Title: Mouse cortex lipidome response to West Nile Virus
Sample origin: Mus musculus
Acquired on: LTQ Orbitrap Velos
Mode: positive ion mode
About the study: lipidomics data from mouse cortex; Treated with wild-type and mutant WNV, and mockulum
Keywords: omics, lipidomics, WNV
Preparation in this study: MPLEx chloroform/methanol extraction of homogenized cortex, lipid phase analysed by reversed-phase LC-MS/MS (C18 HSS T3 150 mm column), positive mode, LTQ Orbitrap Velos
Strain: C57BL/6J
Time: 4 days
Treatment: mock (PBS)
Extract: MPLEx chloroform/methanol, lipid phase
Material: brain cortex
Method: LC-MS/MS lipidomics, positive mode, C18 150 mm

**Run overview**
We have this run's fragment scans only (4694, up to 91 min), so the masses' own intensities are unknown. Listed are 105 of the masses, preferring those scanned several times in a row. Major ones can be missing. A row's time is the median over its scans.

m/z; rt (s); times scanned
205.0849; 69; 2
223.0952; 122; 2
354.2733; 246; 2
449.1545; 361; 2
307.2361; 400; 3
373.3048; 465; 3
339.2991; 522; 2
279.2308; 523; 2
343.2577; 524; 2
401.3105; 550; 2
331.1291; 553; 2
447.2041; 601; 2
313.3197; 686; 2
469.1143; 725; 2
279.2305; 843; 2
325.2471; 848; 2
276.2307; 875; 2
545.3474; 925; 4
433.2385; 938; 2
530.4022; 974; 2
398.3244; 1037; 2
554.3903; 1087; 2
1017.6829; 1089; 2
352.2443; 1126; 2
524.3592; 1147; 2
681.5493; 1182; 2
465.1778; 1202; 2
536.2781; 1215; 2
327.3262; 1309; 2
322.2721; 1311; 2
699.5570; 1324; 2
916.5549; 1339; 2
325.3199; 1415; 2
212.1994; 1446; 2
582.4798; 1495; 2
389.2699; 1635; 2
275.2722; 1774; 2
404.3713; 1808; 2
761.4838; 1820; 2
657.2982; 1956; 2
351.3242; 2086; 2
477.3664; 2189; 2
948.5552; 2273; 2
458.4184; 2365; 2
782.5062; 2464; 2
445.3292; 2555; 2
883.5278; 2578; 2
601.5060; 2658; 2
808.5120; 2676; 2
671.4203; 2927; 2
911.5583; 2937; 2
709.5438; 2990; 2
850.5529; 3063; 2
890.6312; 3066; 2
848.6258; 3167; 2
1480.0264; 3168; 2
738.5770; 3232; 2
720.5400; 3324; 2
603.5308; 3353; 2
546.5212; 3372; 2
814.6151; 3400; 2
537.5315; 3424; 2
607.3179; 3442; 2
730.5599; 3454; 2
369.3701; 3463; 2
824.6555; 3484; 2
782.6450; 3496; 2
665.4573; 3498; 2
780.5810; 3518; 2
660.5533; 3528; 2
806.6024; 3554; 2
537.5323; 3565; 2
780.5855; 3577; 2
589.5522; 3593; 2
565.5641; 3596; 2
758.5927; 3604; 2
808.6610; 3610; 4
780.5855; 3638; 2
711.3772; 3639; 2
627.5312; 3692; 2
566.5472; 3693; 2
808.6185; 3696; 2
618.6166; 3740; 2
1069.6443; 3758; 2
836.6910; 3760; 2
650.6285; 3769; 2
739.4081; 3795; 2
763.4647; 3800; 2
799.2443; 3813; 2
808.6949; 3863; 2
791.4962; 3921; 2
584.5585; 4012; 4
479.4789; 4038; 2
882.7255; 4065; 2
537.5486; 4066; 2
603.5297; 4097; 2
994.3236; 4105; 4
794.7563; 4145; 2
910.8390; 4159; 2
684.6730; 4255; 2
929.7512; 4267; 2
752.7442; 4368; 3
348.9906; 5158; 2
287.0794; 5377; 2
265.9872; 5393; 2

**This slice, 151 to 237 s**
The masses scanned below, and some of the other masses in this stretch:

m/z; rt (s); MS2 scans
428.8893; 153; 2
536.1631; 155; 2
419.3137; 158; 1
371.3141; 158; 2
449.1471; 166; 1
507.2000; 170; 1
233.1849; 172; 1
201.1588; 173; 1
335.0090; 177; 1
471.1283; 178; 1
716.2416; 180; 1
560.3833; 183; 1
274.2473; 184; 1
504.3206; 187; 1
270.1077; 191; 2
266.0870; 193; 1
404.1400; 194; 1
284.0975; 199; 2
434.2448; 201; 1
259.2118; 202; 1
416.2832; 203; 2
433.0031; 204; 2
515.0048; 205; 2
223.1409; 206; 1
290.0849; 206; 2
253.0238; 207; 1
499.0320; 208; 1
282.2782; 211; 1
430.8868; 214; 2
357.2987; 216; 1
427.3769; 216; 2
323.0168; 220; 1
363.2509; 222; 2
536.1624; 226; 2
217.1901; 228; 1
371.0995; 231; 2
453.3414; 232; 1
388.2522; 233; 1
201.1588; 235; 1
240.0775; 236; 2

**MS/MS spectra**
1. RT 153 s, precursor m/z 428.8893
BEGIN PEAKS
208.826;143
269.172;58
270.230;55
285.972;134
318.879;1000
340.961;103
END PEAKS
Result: The ion is C9H16Cl6O4P+. This scan alone may not settle the call.

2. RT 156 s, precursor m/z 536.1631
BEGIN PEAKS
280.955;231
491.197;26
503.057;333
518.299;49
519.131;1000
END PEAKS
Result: Likely siloxane background ion. This scan alone may not settle the call.

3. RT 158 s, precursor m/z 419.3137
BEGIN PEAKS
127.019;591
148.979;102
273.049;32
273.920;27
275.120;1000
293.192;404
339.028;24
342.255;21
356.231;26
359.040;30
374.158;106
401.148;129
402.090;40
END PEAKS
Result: Tentative composition C26H43O4+. This scan alone may not settle the call. Much of the strong signal is not assigned to this ion.

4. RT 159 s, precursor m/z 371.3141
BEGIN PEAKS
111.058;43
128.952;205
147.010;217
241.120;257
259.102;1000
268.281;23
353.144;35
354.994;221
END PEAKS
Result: The ion is C22H43O4+. This scan alone may not settle the call. Much of the strong signal is not assigned to this ion.

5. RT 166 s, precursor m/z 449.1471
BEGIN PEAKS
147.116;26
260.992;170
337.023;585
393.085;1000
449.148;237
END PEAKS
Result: Tentative composition C19H31O8P2+. This scan alone may not settle the call.
Candidates for C19H30O8P2 [M+H]+, with the chance of each: CC(C)(C)c1ccc(OP2(=O)OCC3(COP(=O)(O)OC3)CO2)c(C(C)(C)C)c1: 32%; not listed: 68%
Assigned peaks: 260.992: C5H11O8P2+; 337.023: C11H15O8P2+; 393.085: C15H23O8P2+ (loss of C4H8); 449.148: C19H31O8P2+ (precursor)

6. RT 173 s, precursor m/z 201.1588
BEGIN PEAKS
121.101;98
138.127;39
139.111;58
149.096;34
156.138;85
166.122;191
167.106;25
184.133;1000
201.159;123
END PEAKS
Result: [M+H]+ of C10H20N2O2; a weak lead is decanediamide, NC(=O)CCCCCCCCC(N)=O or something close to it. Class: Fatty Acyls.
Candidates for C10H20N2O2 [M+H]+, with the chance of each: decanediamide, NC(=O)CCCCCCCCC(N)=O: 38%; 2-methylnonanediamide, CC(CCCCCCC(N)=O)C(N)=O: 3%; not listed: 59%
Assigned peaks: 121.101: C9H13+; 139.111: C9H15O+ (loss of CH6N2O); 156.138: C9H18NO+ (loss of CH3NO); 166.122: C10H16NO+ (loss of H2O + NH3); 184.133: C10H18NO2+ (loss of NH3); 201.159: C10H21N2O2+ (precursor)

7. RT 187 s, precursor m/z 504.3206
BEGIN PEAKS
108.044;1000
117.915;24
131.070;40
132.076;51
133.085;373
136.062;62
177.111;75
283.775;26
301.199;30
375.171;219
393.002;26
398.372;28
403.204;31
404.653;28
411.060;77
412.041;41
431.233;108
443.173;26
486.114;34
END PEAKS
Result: By mass alone: 133.085 C6H13O3+, 108.044 C6H6NO+. Commonly read as 133.085 (polyethylene glycol unit), though other structures fit.

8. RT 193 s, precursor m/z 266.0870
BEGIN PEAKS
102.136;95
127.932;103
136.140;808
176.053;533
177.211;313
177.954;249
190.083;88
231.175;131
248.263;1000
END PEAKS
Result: The ion is C10H12N5O4+. This scan alone may not settle the call. Much of the strong signal is not assigned to this ion.

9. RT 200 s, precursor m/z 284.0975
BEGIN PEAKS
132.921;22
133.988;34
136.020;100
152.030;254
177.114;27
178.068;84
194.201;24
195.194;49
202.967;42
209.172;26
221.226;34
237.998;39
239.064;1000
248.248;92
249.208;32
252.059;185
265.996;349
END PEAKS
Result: C10H14N5O5+; most likely C10H13N5O5 as [M+H]+. No structure assigned. This scan alone may not settle the call.
Assigned peaks: 239.064: C8H9N5O4+•

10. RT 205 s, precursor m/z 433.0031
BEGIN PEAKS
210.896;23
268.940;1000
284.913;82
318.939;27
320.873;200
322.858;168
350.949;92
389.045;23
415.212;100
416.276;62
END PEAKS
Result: Likely inorganic or metal-containing ion. This scan alone may not settle the call.

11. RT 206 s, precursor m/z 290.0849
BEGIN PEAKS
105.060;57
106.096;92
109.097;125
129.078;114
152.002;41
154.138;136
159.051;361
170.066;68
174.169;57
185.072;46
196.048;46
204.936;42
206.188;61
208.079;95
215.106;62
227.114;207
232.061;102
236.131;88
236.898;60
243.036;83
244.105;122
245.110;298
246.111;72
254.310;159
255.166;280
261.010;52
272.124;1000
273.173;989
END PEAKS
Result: Likely inorganic or metal-containing ion. This scan alone may not settle the call.

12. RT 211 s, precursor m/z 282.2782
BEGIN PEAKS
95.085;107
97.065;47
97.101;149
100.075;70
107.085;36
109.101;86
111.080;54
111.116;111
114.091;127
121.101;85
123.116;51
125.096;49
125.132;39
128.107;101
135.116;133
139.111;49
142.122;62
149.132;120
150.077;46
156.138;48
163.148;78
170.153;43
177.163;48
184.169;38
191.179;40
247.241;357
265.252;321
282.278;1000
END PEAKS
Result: A weak lead: FA 18:1 amide, C18H35NO, [M+H]+.
Assigned peaks: 95.085: C7H11+; 97.065: C6H9O+; 97.101: C7H13+; 100.075: C5H10NO+; 107.085: C8H11+; 109.101: C8H13+; 111.080: C7H11O+; 111.116: C8H15+; 114.091: C6H12NO+; 121.101: C9H13+; 123.116: C9H15+; 125.096: C8H13O+; 125.132: C9H17+; 128.107: C7H14NO+; 135.116: C10H15+; 139.111: C9H15O+; 142.122: C8H16NO+; 149.132: C11H17+; 156.138: C9H18NO+; 170.153: C10H20NO+; 184.169: C11H22NO+ (loss of C7H14); 247.241: C18H31+ (loss of H2O + NH3); 265.252: C18H33O+ (loss of NH3); 282.278: C18H36NO+ (precursor)

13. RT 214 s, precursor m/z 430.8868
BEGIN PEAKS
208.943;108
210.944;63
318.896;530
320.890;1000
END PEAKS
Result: Likely inorganic or metal-containing ion.

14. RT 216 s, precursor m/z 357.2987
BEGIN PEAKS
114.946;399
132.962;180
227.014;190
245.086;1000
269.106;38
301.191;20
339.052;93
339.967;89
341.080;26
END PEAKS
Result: Tentative composition C21H41O4+. This scan alone may not settle the call. Much of the strong signal is not assigned to this ion.

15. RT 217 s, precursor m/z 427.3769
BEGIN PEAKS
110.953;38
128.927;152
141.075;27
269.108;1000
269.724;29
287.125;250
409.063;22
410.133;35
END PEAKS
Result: The ion is C26H51O4+. This scan alone may not settle the call. Much of the strong signal is not assigned to this ion.

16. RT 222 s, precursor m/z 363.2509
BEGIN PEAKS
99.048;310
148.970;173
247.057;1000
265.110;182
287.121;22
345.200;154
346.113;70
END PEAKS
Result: The ion is C22H35O4+. This scan alone may not settle the call. Much of the strong signal is not assigned to this ion.

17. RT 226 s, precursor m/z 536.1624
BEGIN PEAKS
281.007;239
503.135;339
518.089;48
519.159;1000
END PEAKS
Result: Likely siloxane background ion. This scan alone may not settle the call.

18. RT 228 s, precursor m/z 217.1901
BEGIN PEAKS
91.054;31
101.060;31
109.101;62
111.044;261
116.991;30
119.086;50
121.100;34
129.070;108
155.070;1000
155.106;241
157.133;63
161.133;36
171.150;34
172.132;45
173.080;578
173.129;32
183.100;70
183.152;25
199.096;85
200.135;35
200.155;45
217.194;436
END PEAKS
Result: Not annotated.

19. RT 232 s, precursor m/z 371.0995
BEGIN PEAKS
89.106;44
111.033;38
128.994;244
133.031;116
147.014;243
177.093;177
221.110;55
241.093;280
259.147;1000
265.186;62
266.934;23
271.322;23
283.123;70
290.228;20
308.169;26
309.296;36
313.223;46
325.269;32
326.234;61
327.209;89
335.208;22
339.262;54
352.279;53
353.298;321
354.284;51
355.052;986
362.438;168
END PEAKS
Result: Likely siloxane background ion. This scan alone may not settle the call.

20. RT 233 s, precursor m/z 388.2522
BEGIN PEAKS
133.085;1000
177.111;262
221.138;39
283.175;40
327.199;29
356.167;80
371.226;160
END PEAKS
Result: [M+NH4]+ of C16H34O9, probably Octaethylene glycol, OCCOCCOCCOCCOCCOCCOCCOCCO. Class: Organooxygen compounds.
Candidates for C16H34O9 [M+NH4]+, with the chance of each: Octaethylene glycol, OCCOCCOCCOCCOCCOCCOCCOCCO: 73%; not listed: 27%
Assigned peaks: 133.085: C6H13O3+; 177.111: C8H17O4+; 371.226: C16H35O9+ (loss of NH3)

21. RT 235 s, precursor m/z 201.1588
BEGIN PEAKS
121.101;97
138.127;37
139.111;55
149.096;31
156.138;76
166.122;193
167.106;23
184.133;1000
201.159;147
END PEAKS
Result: [M+H]+ of C10H20N2O2; a weak lead is decanediamide, NC(=O)CCCCCCCCC(N)=O or something close to it. Class: Fatty Acyls.
Candidates for C10H20N2O2 [M+H]+, with the chance of each: decanediamide, NC(=O)CCCCCCCCC(N)=O: 37%; 2-methylnonanediamide, CC(CCCCCCC(N)=O)C(N)=O: 3%; not listed: 60%
Assigned peaks: 121.101: C9H13+; 139.111: C9H15O+ (loss of CH6N2O); 156.138: C9H18NO+ (loss of CH3NO); 166.122: C10H16NO+ (loss of H2O + NH3); 184.133: C10H18NO2+ (loss of NH3); 201.159: C10H21N2O2+ (precursor)

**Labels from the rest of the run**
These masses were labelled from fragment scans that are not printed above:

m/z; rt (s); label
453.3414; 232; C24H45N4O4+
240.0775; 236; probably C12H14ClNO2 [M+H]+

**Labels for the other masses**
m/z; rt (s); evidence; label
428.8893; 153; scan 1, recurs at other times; probably C9H16Cl6O4P+ (perhaps background, or a peak's tail)
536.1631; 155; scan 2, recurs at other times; probably a siloxane background ion (perhaps background, or a peak's tail)
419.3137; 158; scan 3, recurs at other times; tentatively C26H43O4+ (the spectrum may be mixed) (perhaps background, or a peak's tail)
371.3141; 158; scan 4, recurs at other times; probably C22H43O4+ (the spectrum may be mixed) (perhaps background, or a peak's tail)
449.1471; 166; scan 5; tentatively C19H31O8P2+
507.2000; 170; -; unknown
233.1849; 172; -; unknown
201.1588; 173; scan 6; tentatively decanediamide or an isomer, C10H20N2O2 [M+H]+
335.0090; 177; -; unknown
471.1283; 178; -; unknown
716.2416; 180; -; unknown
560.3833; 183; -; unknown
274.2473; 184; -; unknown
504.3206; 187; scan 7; unknown
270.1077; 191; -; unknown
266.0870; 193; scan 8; probably C10H12N5O4+ (the spectrum may be mixed)
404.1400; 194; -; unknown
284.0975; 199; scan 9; probably C10H13N5O5 [M+H]+
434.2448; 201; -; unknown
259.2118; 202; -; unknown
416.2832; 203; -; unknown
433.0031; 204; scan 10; probably an inorganic or metal-containing ion
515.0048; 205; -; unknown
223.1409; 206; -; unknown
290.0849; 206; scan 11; probably an inorganic or metal-containing ion
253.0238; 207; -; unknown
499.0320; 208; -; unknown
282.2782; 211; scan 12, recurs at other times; tentatively FA 18:1 amide, C18H35NO [M+H]+, usually a lab contaminant (perhaps background, or a peak's tail)
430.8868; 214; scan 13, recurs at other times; probably an inorganic or metal-containing ion (perhaps background, or a peak's tail)
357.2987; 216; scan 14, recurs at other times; tentatively C21H41O4+ (the spectrum may be mixed) (perhaps background, or a peak's tail)
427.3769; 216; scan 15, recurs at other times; probably C26H51O4+ (the spectrum may be mixed) (perhaps background, or a peak's tail)
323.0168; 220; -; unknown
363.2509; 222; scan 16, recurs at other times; probably C22H35O4+ (the spectrum may be mixed) (perhaps background, or a peak's tail)
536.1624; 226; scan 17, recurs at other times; probably a siloxane background ion (perhaps background, or a peak's tail)
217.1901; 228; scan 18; unknown
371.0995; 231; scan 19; probably a siloxane background ion
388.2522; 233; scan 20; likely Octaethylene glycol, C16H34O9 [M+NH4]+, usually a lab contaminant
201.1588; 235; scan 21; tentatively decanediamide or an isomer, C10H20N2O2 [M+H]+